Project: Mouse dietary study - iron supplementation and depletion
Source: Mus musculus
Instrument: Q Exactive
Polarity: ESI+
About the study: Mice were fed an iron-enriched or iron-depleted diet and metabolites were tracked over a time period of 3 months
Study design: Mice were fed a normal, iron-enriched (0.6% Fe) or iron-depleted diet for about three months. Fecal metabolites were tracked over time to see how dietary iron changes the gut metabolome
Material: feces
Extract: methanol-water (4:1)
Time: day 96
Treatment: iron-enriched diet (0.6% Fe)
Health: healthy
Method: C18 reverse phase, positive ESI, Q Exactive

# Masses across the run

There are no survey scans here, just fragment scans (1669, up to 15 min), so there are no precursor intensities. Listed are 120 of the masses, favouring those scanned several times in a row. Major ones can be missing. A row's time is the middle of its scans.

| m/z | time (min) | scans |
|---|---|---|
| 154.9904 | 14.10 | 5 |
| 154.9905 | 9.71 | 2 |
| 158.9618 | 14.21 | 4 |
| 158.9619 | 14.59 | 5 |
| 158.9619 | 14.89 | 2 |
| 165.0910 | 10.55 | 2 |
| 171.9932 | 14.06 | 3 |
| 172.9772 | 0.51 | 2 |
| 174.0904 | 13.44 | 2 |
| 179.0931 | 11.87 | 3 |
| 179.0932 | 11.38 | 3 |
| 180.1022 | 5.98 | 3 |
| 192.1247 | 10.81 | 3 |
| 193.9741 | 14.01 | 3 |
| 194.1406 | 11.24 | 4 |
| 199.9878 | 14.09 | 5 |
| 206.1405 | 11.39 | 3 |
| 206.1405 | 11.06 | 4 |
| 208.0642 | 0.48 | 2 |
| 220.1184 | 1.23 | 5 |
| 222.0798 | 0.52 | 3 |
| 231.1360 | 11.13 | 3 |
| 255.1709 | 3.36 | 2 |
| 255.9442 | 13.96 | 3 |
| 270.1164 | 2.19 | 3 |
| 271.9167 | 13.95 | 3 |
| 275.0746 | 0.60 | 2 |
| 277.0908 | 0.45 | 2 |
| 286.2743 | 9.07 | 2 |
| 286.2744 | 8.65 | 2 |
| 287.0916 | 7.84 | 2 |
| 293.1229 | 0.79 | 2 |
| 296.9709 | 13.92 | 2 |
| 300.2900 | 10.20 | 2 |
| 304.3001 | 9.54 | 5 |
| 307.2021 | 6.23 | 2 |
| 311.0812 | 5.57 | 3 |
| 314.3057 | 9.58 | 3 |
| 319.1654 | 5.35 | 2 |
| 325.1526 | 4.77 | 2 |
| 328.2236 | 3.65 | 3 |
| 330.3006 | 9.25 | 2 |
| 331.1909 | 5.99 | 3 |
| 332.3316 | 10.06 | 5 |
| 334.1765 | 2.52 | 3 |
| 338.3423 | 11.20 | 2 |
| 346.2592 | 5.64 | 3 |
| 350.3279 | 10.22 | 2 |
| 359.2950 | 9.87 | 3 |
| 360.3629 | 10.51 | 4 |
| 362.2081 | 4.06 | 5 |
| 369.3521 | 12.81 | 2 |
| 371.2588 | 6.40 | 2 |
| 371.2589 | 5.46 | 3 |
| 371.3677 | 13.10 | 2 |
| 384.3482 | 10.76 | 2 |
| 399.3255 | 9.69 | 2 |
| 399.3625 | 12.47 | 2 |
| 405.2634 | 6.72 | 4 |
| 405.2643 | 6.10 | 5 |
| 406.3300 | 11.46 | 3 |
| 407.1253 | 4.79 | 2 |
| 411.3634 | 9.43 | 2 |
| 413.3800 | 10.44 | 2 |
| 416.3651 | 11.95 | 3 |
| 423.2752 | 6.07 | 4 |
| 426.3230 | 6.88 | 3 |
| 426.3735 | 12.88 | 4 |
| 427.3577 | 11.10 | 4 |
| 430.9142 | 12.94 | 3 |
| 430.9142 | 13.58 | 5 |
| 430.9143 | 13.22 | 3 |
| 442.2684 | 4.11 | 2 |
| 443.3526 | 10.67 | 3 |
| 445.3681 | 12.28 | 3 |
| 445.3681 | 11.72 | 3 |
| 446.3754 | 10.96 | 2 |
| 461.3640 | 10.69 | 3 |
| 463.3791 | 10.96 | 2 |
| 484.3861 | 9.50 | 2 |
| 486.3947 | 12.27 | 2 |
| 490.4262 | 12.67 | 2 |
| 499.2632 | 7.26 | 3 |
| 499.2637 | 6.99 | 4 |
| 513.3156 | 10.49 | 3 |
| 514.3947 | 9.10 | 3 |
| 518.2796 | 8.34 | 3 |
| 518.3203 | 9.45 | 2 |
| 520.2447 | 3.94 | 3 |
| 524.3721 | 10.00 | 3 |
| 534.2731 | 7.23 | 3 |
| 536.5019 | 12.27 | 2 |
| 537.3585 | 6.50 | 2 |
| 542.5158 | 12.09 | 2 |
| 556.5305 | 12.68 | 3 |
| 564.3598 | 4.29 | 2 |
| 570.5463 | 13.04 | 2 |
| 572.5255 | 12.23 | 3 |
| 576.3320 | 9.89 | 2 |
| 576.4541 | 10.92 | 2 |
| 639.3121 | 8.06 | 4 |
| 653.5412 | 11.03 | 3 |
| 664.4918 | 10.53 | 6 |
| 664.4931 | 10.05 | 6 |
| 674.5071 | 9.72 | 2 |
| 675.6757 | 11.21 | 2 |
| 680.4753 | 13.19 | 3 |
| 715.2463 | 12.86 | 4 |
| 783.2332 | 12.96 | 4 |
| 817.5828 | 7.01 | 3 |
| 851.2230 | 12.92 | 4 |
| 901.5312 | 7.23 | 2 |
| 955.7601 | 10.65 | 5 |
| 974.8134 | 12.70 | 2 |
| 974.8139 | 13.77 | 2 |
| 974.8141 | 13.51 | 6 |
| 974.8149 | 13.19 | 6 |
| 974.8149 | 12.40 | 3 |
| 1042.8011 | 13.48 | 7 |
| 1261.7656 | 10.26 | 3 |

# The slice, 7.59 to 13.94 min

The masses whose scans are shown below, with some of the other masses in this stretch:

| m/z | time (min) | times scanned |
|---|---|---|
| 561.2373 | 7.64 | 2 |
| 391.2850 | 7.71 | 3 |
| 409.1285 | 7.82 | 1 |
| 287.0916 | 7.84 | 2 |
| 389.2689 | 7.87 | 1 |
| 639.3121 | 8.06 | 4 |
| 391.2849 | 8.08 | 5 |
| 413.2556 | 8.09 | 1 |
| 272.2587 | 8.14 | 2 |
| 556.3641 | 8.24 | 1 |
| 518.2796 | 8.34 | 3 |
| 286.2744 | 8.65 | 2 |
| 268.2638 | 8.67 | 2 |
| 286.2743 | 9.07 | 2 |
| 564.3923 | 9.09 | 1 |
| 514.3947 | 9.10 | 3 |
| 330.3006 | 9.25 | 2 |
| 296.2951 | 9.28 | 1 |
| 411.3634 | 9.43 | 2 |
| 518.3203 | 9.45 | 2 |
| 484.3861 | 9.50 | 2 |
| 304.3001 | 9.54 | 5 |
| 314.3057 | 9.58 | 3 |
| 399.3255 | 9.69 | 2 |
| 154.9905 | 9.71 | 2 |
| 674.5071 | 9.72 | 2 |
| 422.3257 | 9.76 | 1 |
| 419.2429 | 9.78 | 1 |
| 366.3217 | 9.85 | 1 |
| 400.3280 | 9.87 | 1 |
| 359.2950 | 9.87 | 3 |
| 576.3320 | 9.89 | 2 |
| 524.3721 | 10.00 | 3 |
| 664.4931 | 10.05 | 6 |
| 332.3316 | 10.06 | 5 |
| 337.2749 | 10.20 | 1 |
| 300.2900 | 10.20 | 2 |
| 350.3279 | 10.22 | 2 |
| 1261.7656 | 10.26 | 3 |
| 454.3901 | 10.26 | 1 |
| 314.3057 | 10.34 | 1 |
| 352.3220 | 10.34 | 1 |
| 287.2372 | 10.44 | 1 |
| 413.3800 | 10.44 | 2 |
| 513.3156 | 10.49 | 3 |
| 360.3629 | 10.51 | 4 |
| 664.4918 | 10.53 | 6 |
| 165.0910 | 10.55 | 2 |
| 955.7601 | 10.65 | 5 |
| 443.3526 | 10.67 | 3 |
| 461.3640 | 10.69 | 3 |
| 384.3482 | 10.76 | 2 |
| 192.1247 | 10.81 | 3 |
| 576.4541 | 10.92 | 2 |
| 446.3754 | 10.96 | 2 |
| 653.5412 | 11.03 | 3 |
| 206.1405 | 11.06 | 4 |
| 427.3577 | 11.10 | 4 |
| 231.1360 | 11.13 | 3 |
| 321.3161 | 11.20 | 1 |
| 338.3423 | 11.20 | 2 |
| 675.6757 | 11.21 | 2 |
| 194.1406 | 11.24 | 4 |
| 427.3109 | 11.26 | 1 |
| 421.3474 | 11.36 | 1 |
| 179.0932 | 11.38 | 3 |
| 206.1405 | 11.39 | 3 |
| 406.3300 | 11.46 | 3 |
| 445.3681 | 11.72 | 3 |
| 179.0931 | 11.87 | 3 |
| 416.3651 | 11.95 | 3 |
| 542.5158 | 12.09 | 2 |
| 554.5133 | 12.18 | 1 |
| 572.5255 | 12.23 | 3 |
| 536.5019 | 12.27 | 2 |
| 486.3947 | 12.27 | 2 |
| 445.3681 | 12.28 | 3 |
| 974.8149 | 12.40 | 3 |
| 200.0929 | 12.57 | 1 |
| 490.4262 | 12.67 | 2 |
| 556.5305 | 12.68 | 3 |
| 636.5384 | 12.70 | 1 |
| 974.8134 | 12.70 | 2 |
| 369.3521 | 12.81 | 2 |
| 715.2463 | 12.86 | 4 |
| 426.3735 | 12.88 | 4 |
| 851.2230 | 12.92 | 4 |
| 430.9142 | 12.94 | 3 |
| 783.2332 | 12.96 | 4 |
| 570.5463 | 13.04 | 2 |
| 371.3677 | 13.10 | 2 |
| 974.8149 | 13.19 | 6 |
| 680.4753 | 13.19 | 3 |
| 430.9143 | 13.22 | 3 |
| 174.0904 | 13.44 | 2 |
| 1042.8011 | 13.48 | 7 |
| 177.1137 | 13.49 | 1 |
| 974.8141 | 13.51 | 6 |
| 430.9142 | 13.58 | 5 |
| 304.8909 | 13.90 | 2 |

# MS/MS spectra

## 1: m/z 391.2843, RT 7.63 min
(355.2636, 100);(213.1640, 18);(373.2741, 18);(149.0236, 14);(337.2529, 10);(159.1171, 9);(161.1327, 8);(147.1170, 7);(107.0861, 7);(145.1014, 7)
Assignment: Level 2: cholic acid | C24H40O5 | [M+H-H2O]+ | CC(CCC(=O)O)C1CCC2C3C(O)CC4CC(O)CCC4(C)C3CC(O)C12C.
Peaks: 107.0861 = C8H11+; 145.1014 = C11H13+; 147.1170 = C11H15+; 149.0236 = C8H5O3+; 159.1171 = C12H15+; 161.1327 = C12H17+; 213.1640 = C16H21+ loss of C8H18O4; 337.2529 = C24H33O+ loss of 3 H2O; 355.2636 = C24H35O2+ loss of 2 H2O; 373.2741 = C24H37O3+ loss of H2O

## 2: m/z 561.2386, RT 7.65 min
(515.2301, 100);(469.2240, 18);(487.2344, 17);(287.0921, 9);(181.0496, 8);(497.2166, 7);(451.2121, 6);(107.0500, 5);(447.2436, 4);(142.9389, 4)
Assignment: Level 4: C33H34F2N2O2S | [M+H]+.
Peaks: 287.0921 = C14H17F2O2S+; 515.2301 = C32H34FNO2S+•

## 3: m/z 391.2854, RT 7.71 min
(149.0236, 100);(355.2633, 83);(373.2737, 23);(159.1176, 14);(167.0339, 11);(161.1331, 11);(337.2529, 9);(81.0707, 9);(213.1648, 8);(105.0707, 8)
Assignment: Ion formula C24H39O4+; adduct and structure open. (p = 1.00).
Peaks: 81.0707 = C6H9+; 105.0707 = C8H9+; 149.0236 = C8H5O3+; 159.1176 = C12H15+; 161.1331 = C12H17+; 167.0339 = C8H7O4+; 213.1648 = C16H21+ loss of C8H18O4; 337.2529 = C24H33O+ loss of 3 H2O; 355.2633 = C24H35O2+ loss of 2 H2O; 373.2737 = C24H37O3+ loss of H2O

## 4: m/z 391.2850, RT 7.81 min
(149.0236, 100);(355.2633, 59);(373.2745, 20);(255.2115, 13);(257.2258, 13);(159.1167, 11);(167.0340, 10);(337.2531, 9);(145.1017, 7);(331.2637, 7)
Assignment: Ion formula C24H39O4+; adduct and structure open. (p = 1.00).
Peaks: 145.1017 = C11H13+; 149.0236 = C8H5O3+; 159.1167 = C12H15+; 167.0340 = C8H7O4+; 255.2115 = C19H27+ loss of C5H12O4; 331.2637 = C22H35O2+ loss of C2H4O2; 337.2531 = C24H33O+ loss of 3 H2O; 355.2633 = C24H35O2+ loss of 2 H2O; 373.2745 = C24H37O3+ loss of H2O

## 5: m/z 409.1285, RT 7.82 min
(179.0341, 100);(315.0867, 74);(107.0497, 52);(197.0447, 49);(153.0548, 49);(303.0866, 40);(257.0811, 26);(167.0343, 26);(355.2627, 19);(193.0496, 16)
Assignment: Ion C23H21O7+, likely [M+H]+ of C23H20O7; structure open. (p = 0.98).
Peaks: 107.0497 = C7H7O+; 153.0548 = C8H9O3+; 167.0343 = C8H7O4+; 179.0341 = C9H7O4+; 193.0496 = C10H9O4+; 197.0447 = C9H9O5+; 257.0811 = C15H13O4+ loss of C8H8O3; 303.0866 = C16H15O6+ loss of C7H6O; 315.0867 = C17H15O6+ loss of C6H6O

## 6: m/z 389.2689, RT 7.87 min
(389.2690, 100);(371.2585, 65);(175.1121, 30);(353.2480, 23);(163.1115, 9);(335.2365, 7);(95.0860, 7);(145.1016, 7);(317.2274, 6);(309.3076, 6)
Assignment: Level 3: related to the [M+H]+ ion of 9-acetyl-17-hydroxy-10,14-dimethyl-20-oxahexacyclo[11.9.0.0<2,10>.0<4,9>.0<14, 19>.0<19,21>]docosane, CC(=O)C12CCCCC1CC1C3CC4OC45CC(O)CCC5(C)C3CCC12C, with +O -CH2 (+1.9793 Da). Likely C24H36O4, observed as [M+H]+. The scaffold is a hypothesis.
Peaks: 95.0860 = C7H11+; 145.1016 = C11H13+; 163.1115 = C11H15O+; 175.1121 = C12H15O+; 335.2365 = C24H31O+ loss of 3 H2O; 353.2480 = C24H33O2+ loss of 2 H2O; 371.2585 = C24H35O3+ loss of H2O; 389.2690 = precursor

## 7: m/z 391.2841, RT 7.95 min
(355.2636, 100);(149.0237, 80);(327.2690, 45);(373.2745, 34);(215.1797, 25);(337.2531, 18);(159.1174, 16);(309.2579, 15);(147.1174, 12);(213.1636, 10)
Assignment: Ion formula C24H39O4+; adduct and structure open. (p = 1.00).
Peaks: 147.1174 = C11H15+; 149.0237 = C8H5O3+; 159.1174 = C12H15+; 213.1636 = C16H21+ loss of C8H18O4; 215.1797 = C16H23+ loss of C8H16O4; 309.2579 = C23H33+; 327.2690 = C23H35O+ loss of CH2O2 + H2O; 337.2531 = C24H33O+ loss of 3 H2O; 355.2636 = C24H35O2+ loss of 2 H2O; 373.2745 = C24H37O3+ loss of H2O

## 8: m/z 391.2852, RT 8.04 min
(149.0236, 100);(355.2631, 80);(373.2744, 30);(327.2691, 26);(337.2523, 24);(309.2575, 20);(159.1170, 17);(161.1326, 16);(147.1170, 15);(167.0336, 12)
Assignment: Ion formula C24H39O4+; adduct and structure open. (p = 1.00).
Peaks: 147.1170 = C11H15+; 149.0236 = C8H5O3+; 159.1170 = C12H15+; 161.1326 = C12H17+; 167.0336 = C8H7O4+; 309.2575 = C23H33+; 327.2691 = C23H35O+ loss of CH2O2 + H2O; 337.2523 = C24H33O+ loss of 3 H2O; 355.2631 = C24H35O2+ loss of 2 H2O; 373.2744 = C24H37O3+ loss of H2O

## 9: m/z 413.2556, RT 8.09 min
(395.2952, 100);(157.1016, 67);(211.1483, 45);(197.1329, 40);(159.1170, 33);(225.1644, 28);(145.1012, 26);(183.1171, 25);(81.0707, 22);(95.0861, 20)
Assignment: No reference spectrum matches. Formula: undetermined. Small ions: 159.1170 C12H15+, 157.1016 C12H13+, 145.1012 C11H13+, 95.0861 C7H11+, 81.0707 C6H9+.

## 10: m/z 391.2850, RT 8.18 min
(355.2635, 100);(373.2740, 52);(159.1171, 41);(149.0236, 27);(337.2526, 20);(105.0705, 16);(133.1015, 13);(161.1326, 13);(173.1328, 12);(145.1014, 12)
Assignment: Ion C24H39O4+, likely [M+H]+ of C24H38O4; structure open. (p = 0.80).
Peaks: 105.0705 = C8H9+; 133.1015 = C10H13+; 145.1014 = C11H13+; 149.0236 = C8H5O3+; 159.1171 = C12H15+; 161.1326 = C12H17+; 173.1328 = C13H17+; 337.2526 = C24H33O+ loss of 3 H2O; 355.2635 = C24H35O2+ loss of 2 H2O; 373.2740 = C24H37O3+ loss of H2O
Ranked candidates for C24H38O4 [M+H]+: CC(CCC(=O)O)C1CCC2C3CC(=O)C4CC(O)CCC4(C)C3CCC12C 0.09; 3beta,7beta-Dihydroxychol-5-en-24-oic Acid, CC(CCC(=O)O)C1CCC2C3C(O)C=C4CC(O)CCC4(C)C3CCC12C 0.05; not listed 0.86

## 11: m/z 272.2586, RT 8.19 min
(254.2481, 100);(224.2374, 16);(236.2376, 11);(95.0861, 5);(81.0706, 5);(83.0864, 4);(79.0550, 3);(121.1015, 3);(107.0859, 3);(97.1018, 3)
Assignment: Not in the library, but it fragments like 1-(hydroxyamino)pentadecan-2-ol (CCCCCCCCCCCCCC(O)CNO) offset by +12.0000 = +C. So [M+H]+ of C16H33NO2. The scaffold is a hypothesis.
Peaks: 79.0550 = C6H7+; 81.0706 = C6H9+; 83.0864 = C6H11+ loss of C10H23NO2; 95.0861 = C7H11+; 97.1018 = C7H13+ loss of C9H21NO2; 107.0859 = C8H11+; 121.1015 = C9H13+; 224.2374 = C15H30N+ loss of CH4O2; 236.2376 = C16H30N+ loss of 2 H2O; 254.2481 = C16H32NO+ loss of H2O

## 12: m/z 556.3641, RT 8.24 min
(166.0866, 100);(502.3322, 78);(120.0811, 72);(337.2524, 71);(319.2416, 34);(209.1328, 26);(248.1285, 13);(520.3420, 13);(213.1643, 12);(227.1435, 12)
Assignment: C33H49NO6, seen as [M+H]+. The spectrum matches Phe-CA, C(CC(C)C1CCC2C3C(O)CC4CC(O)CCC4(C)C3CC(O)C12C)C(=O)NC(Cc1ccccc1)C(=O)O (MSI level 2).
Peaks: 120.0811 = C8H10N+ phenylalanine immonium; 166.0866 = C9H12NO2+ from *NC(Cc1ccccc1)C(=O)O; 209.1328 = C16H17+; 213.1643 = C16H21+; 227.1435 = C16H19O+; 248.1285 = C14H18NO3+ from *C(C)CCC(=O)NC(Cc1ccccc1)C(=O)O; 319.2416 = C24H31+; 337.2524 = C24H33O+; 502.3322 = C33H44NO3+ loss of 3 H2O; 520.3420 = C33H46NO4+ loss of 2 H2O

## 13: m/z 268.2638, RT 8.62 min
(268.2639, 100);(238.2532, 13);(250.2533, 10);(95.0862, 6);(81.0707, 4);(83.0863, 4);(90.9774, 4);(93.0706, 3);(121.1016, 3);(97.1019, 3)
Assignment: Ion formula C17H34NO+; adduct and structure open. (p = 0.99).
Peaks: 81.0707 = C6H9+ loss of C11H25NO; 83.0863 = C6H11+ loss of C11H23NO; 93.0706 = C7H9+; 95.0862 = C7H11+ loss of C10H23NO; 97.1019 = C7H13+ loss of C10H21NO; 121.1016 = C9H13+; 238.2532 = C16H32N+ loss of CH2O; 250.2533 = C17H32N+ loss of H2O; 268.2639 = precursor

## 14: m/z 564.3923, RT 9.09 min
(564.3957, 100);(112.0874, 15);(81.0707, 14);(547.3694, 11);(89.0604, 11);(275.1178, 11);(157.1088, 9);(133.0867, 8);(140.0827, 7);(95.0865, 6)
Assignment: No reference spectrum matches. Formula: undetermined. Small ions: 157.1088 C6H13N4O+, 133.0867 C6H13O3+, 112.0874 C5H10N3+, 89.0604 C4H9O2+, 81.0707 C6H9+. Often a marker: 133.0867 (polyethylene glycol unit), 89.0604 (polyethylene glycol unit); isomers are possible.

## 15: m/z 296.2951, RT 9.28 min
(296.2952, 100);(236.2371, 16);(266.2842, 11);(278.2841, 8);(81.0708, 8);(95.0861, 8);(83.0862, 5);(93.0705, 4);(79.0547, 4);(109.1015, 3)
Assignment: Ion formula C19H38NO+; adduct and structure open. (p = 1.00).
Peaks: 79.0547 = C6H7+; 81.0708 = C6H9+; 83.0862 = C6H11+; 93.0705 = C7H9+; 95.0861 = C7H11+; 109.1015 = C8H13+ loss of C11H25NO; 236.2371 = C16H30N+ loss of C3H8O; 266.2842 = C18H36N+ loss of CH2O; 278.2841 = C19H36N+ loss of H2O; 296.2952 = precursor

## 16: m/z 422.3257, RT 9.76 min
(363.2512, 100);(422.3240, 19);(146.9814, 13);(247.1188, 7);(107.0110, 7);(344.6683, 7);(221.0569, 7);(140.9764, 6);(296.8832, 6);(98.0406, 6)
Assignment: Likely the lipid CAR 16:0 (C23H45NO4, [M+Na]+). (p = 0.83).
Peaks: 107.0110 = C4H4NaO2+; 363.2512 = C20H36NaO4+ loss of C3H9N; 422.3240 = precursor

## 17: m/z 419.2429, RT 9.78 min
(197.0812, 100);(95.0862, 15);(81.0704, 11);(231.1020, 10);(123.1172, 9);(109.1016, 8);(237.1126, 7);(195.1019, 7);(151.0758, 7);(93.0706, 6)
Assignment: Ion formula C24H35O6+; adduct and structure open. (p = 1.00).
Peaks: 81.0704 = C6H9+; 93.0706 = C7H9+; 95.0862 = C7H11+; 109.1016 = C8H13+; 123.1172 = C9H15+; 151.0758 = C9H11O2+; 195.1019 = C11H15O3+; 197.0812 = C10H13O4+; 231.1020 = C14H15O3+ loss of C10H20O3; 237.1126 = C13H17O4+ loss of C11H18O2

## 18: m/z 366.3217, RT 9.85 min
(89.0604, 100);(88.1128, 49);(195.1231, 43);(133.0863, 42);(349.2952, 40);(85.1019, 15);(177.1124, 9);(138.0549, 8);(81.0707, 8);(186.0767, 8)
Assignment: Ion formula C19H44NO5+; adduct and structure open. (p = 1.00).
Peaks: 81.0707 = C6H9+; 85.1019 = C6H13+; 195.1231 = C8H19O5+ loss of C11H25N; 349.2952 = C19H41O5+ loss of NH3

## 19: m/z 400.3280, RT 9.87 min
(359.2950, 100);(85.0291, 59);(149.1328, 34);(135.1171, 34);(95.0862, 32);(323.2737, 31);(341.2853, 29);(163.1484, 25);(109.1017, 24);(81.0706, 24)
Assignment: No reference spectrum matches. Formula: undetermined. Small ions: 163.1484 C12H19+, 149.1328 C11H17+, 135.1171 C10H15+, 109.1017 C8H13+, 95.0862 C7H11+, 85.0291 C4H5O2+, 81.0706 C6H9+.

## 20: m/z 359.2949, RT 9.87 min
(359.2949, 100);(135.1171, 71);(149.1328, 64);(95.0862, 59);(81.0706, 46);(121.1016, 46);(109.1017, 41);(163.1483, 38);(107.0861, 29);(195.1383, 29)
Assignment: Ion formula C24H39O2+; adduct and structure open. (p = 1.00). Likely class: Steroids and steroid derivatives.
Peaks: 81.0706 = C6H9+; 95.0862 = C7H11+; 107.0861 = C8H11+; 109.1017 = C8H13+; 121.1016 = C9H13+; 135.1171 = C10H15+; 149.1328 = C11H17+; 163.1483 = C12H19+ loss of C12H20O2; 195.1383 = C12H19O2+ loss of C12H20; 359.2949 = precursor

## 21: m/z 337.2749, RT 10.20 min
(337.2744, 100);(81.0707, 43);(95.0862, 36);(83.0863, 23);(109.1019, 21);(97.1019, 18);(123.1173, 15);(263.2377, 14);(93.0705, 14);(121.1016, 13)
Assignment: Tentatively the lipid MG 18:2 (C21H38O4, [M+H-H2O]+). (p = 0.58).
Peaks: 81.0707 = C6H9+; 83.0863 = C6H11+; 93.0705 = C7H9+; 95.0862 = C7H11+; 97.1019 = C7H13+; 109.1019 = C8H13+; 121.1016 = C9H13+; 123.1173 = C9H15+; 263.2377 = C18H31O+ loss of C3H6O2; 337.2744 = precursor

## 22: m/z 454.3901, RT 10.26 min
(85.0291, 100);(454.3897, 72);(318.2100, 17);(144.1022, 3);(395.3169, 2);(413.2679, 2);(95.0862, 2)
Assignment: acylcarnitine; CAR 20:1; C27H51NO4; [M+H]+.
Peaks: 85.0291 = C4H5O2+; 454.3897 = precursor

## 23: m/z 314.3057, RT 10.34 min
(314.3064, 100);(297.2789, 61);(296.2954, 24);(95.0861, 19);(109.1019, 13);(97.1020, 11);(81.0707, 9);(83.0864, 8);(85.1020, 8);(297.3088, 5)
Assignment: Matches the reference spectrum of Heptadecanoyl Ethanolamide. Formula C19H39NO2, ion [M+H]+, structure CCCCCCCCCCCCCCCCC(=O)NCCO. Branching and double-bond position are not determined by this spectrum.
Peaks: 81.0707 = C6H9+; 83.0864 = C6H11+; 85.1020 = C6H13+; 95.0861 = C7H11+; 97.1020 = C7H13+; 109.1019 = C8H13+; 296.2954 = C19H38NO+ loss of H2O; 297.2789 = C19H37O2+ loss of NH3; 314.3064 = precursor

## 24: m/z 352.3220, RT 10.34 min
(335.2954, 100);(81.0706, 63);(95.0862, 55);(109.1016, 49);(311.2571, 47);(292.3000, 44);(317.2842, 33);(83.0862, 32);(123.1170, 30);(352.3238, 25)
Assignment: Ion formula C22H42NO2+; adduct and structure open. (p = 1.00).
Peaks: 81.0706 = C6H9+; 83.0862 = C6H11+; 95.0862 = C7H11+; 109.1016 = C8H13+; 123.1170 = C9H15+; 292.3000 = C20H38N+ loss of C2H4O2; 317.2842 = C22H37O+ loss of H2O + NH3; 335.2954 = C22H39O2+ loss of NH3; 352.3238 = precursor

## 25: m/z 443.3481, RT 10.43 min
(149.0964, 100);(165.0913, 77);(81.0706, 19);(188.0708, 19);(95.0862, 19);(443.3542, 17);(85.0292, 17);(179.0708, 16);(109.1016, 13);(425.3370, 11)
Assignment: Tentative composition C24H47N2O5+. (p = 0.54).
Peaks: 81.0706 = C6H9+; 85.0292 = C4H5O2+; 95.0862 = C7H11+; 109.1016 = C8H13+; 149.0964 = C10H13O+; 165.0913 = C10H13O2+; 179.0708 = C10H11O3+; 188.0708 = C11H10NO2+; 425.3370 = C24H45N2O4+ loss of H2O; 443.3542 = precursor

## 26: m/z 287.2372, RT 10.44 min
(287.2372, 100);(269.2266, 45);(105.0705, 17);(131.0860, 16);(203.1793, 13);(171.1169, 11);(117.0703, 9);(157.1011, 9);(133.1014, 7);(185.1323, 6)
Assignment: Ion formula C20H31O+; adduct and structure open. (p = 1.00).
Peaks: 105.0705 = C8H9+ loss of C12H22O; 117.0703 = C9H9+ loss of C11H22O; 131.0860 = C10H11+ loss of C10H20O; 133.1014 = C10H13+ loss of C10H18O; 157.1011 = C12H13+ loss of C8H18O; 171.1169 = C13H15+ loss of C7H16O; 185.1323 = C14H17+ loss of C6H14O; 203.1793 = C15H23+ loss of C5H8O; 269.2266 = C20H29+ loss of H2O; 287.2372 = precursor

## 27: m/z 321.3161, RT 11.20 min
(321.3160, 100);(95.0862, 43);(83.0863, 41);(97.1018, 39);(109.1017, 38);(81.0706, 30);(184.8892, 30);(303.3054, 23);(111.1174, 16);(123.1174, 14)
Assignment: Ion formula C22H41O+; adduct and structure open. Possibly formed in the source. (p = 1.00).
Peaks: 81.0706 = C6H9+; 83.0863 = C6H11+; 95.0862 = C7H11+; 97.1018 = C7H13+; 109.1017 = C8H13+; 111.1174 = C8H15+; 123.1174 = C9H15+ loss of C13H26O; 303.3054 = C22H39+ loss of H2O; 321.3160 = precursor

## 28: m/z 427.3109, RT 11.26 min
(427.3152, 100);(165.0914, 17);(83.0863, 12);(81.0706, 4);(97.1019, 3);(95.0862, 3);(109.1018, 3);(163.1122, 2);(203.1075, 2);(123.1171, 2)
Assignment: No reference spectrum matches. Formula: undetermined. Small ions: 163.1122 C11H15O+, 123.1171 C9H15+, 109.1018 C8H13+, 97.1019 C7H13+, 95.0862 C7H11+, 83.0863 C6H11+, 81.0706 C6H9+.

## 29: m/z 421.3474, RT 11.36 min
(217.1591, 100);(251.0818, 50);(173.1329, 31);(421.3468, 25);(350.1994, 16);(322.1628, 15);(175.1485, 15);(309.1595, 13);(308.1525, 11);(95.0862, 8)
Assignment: Ion formula C30H45O+; adduct and structure open. (p = 0.98).
Peaks: 95.0862 = C7H11+; 173.1329 = C13H17+; 175.1485 = C13H19+; 217.1591 = C15H21O+; 421.3468 = precursor

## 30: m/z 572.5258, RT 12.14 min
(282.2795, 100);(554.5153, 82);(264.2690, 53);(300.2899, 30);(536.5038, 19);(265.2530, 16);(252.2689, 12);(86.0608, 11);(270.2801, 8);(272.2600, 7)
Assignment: Tentatively the lipid Cer 34:0;O4 (C34H69NO5, [M+H]+). (p = 0.57).
Peaks: 86.0608 = C4H8NO+; 252.2689 = C17H34N+; 264.2690 = C18H34N+; 265.2530 = C18H33O+; 270.2801 = C17H36NO+; 272.2600 = C16H34NO2+; 282.2795 = C18H36NO+; 300.2899 = C18H38NO2+; 536.5038 = C34H66NO3+ loss of 2 H2O; 554.5153 = C34H68NO4+ loss of H2O

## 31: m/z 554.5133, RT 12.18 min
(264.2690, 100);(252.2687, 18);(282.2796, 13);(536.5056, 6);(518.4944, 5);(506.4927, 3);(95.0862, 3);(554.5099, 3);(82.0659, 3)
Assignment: Elutes with scan 30, and the two masses fit one molecule, C34H69NO5, as [M+H]+ there and [M+H-H2O]+ here. The ion is then C34H68NO4+.
Peaks: 252.2687 = C17H34N+; 264.2690 = C18H34N+; 282.2796 = C18H36NO+; 518.4944 = C34H64NO2+ loss of 2 H2O; 536.5056 = C34H66NO3+ loss of H2O; 554.5099 = precursor

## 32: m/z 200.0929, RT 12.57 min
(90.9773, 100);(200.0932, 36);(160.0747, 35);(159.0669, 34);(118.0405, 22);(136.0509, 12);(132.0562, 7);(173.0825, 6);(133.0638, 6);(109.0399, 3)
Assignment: Ion formula C10H10N5+; adduct and structure open.

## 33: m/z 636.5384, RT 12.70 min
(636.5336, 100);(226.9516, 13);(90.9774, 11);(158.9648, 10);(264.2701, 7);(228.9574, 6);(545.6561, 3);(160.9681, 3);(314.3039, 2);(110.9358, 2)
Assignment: Reads as inorganic or metal-containing ion. (p = 0.65)

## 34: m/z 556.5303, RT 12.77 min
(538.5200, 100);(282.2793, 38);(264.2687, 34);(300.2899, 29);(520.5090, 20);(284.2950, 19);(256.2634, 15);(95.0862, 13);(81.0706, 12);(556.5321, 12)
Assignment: Ion formula C34H70NO4+; adduct and structure open. (p = 1.00).
Peaks: 81.0706 = C6H9+; 95.0862 = C7H11+; 256.2634 = C16H34NO+; 264.2687 = C18H34N+; 282.2793 = C18H36NO+; 284.2950 = C18H38NO+; 300.2899 = C18H38NO2+; 520.5090 = C34H66NO2+ loss of 2 H2O; 538.5200 = C34H68NO3+ loss of H2O; 556.5321 = precursor

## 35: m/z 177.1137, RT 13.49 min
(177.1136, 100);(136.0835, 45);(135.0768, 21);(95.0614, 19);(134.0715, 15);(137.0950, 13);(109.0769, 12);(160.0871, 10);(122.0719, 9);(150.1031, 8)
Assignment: Ion formula C9H13N4+; adduct and structure open. (p = 1.00).
Peaks: 95.0614 = C5H7N2+ loss of C4H6N2; 109.0769 = C6H9N2+ loss of C3H4N2; 122.0719 = C6H8N3+ loss of C3H5N; 134.0715 = C7H8N3+ loss of C2H5N; 137.0950 = C7H11N3+•; 150.1031 = C8H12N3+ loss of HCN; 160.0871 = C9H10N3+ loss of NH3; 177.1136 = precursor

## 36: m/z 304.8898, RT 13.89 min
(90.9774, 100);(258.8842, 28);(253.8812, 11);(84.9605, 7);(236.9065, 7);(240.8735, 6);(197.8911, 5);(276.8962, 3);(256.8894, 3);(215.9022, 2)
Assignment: Reads as inorganic or metal-containing ion. (p = 0.80)

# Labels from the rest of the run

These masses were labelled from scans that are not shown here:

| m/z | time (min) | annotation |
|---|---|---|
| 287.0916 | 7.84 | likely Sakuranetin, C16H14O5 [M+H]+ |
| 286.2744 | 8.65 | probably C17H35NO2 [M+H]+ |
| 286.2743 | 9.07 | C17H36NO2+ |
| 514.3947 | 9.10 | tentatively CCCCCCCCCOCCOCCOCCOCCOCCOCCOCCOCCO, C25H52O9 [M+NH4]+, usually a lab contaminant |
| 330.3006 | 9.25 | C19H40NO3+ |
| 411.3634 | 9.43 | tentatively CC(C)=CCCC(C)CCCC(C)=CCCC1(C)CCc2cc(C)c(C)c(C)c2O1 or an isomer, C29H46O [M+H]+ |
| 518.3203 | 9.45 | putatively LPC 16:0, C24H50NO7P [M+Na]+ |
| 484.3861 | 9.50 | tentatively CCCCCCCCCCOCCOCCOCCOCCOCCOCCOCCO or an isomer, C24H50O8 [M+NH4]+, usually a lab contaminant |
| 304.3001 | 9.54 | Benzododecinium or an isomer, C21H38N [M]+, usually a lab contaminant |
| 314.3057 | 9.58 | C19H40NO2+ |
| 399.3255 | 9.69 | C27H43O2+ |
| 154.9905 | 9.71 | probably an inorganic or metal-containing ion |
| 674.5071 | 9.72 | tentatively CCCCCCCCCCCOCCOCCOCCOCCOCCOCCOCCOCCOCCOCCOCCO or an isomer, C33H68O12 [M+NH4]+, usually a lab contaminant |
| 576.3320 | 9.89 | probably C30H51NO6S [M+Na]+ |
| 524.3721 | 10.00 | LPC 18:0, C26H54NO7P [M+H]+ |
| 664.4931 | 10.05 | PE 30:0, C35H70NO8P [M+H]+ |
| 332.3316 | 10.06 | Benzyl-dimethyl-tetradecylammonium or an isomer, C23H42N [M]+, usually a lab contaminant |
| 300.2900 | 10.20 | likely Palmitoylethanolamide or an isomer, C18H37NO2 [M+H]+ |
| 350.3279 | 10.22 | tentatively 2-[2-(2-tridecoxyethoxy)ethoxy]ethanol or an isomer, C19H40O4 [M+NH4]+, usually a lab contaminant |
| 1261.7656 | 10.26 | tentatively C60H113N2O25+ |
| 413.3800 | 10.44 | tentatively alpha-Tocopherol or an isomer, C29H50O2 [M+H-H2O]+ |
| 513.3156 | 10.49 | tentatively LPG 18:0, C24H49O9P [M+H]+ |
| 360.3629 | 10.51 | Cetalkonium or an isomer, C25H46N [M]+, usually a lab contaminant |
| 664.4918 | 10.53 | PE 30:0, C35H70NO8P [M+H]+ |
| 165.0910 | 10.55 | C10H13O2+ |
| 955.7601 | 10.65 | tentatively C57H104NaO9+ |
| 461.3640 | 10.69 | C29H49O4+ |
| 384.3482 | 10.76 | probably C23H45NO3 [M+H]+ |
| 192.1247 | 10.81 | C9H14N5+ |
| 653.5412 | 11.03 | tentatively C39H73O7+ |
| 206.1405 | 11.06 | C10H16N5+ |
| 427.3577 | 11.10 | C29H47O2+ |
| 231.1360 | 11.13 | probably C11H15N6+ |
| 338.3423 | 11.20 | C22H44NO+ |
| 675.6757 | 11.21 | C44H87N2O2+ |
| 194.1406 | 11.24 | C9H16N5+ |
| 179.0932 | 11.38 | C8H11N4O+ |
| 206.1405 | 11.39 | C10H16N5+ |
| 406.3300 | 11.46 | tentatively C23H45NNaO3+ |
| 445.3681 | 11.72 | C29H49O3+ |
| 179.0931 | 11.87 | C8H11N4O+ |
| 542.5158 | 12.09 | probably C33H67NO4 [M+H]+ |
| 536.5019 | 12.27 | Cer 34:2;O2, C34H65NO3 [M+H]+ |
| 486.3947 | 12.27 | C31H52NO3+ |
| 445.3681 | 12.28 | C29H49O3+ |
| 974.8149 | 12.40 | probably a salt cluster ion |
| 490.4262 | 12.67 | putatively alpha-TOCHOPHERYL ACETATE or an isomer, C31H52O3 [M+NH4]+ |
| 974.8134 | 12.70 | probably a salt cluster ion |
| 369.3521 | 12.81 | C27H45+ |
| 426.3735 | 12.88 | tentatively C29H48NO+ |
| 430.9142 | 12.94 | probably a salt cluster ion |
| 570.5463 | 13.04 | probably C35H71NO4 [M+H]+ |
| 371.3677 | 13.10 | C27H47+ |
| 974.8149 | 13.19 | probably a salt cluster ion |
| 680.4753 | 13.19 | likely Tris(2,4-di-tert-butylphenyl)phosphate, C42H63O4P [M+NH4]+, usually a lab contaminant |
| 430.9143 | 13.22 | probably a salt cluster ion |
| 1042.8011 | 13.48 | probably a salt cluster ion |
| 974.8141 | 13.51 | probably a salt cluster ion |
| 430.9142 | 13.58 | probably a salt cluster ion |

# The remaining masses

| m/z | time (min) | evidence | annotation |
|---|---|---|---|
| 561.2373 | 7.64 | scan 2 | probably C33H34F2N2O2S [M+H]+ |
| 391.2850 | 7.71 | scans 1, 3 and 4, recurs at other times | putatively cholic acid, C24H40O5 [M+H-H2O]+ (perhaps background, or a peak's tail) |
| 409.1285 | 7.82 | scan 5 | probably C23H20O7 [M+H]+ |
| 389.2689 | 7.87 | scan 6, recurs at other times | probably C24H36O4 [M+H]+ (perhaps background, or a peak's tail) |
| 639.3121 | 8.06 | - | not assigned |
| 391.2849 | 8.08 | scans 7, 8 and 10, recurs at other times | probably C24H38O4 [M+H]+ (perhaps background, or a peak's tail) |
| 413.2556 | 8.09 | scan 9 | not assigned |
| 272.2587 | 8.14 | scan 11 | probably C16H33NO2 [M+H]+ |
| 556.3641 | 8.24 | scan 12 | putatively Phe-CA, C33H49NO6 [M+H]+ |
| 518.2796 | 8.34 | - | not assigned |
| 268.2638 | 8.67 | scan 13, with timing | probably [M+H-H2O]+ of the molecule that gives 286.2744 (C17H35NO2) |
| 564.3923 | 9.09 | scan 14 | not assigned |
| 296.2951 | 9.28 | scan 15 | C19H38NO+ |
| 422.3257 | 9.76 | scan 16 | likely CAR 16:0, C23H45NO4 [M+Na]+ |
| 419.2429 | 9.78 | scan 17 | C24H35O6+ |
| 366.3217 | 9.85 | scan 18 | C19H44NO5+ |
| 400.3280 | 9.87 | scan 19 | not assigned |
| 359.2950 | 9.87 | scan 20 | C24H39O2+ |
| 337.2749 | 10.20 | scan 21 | tentatively MG 18:2, C21H38O4 [M+H-H2O]+ |
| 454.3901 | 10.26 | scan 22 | CAR 20:1, C27H51NO4 [M+H]+ |
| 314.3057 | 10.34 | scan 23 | putatively Heptadecanoyl Ethanolamide or an isomer, C19H39NO2 [M+H]+ |
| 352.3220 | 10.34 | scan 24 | C22H42NO2+ |
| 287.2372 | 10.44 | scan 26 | C20H31O+ |
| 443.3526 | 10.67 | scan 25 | tentatively C24H47N2O5+ |
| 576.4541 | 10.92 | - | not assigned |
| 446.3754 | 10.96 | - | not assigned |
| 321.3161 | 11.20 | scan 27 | C22H41O+ |
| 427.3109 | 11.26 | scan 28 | not assigned |
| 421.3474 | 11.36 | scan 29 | C30H45O+ |
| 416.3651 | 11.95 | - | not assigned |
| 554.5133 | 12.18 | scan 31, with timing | probably [M+H-H2O]+ of the molecule that gives 572.5255 (tentatively Cer 34:0;O4) |
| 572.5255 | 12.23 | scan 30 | tentatively Cer 34:0;O4, C34H69NO5 [M+H]+ |
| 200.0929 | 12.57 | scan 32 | probably C10H10N5+ |
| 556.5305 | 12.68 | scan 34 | C34H70NO4+ |
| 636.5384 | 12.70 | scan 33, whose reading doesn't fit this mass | not assigned |
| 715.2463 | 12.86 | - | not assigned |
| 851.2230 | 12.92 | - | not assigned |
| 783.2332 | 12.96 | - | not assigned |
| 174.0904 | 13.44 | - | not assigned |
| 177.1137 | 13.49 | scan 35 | C9H13N4+ |
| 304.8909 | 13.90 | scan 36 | probably an inorganic or metal-containing ion |

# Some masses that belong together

- At 8.65 min, 2 masses probably come from one molecule, C17H35NO2: 286.2744 [M+H]+ and 268.2638 [M+H-H2O]+.
- At 12.23 min, 2 masses probably come from one molecule, tentatively Cer 34:0;O4 (C34H69NO5): 572.5255 [M+H]+ and 554.5133 [M+H-H2O]+.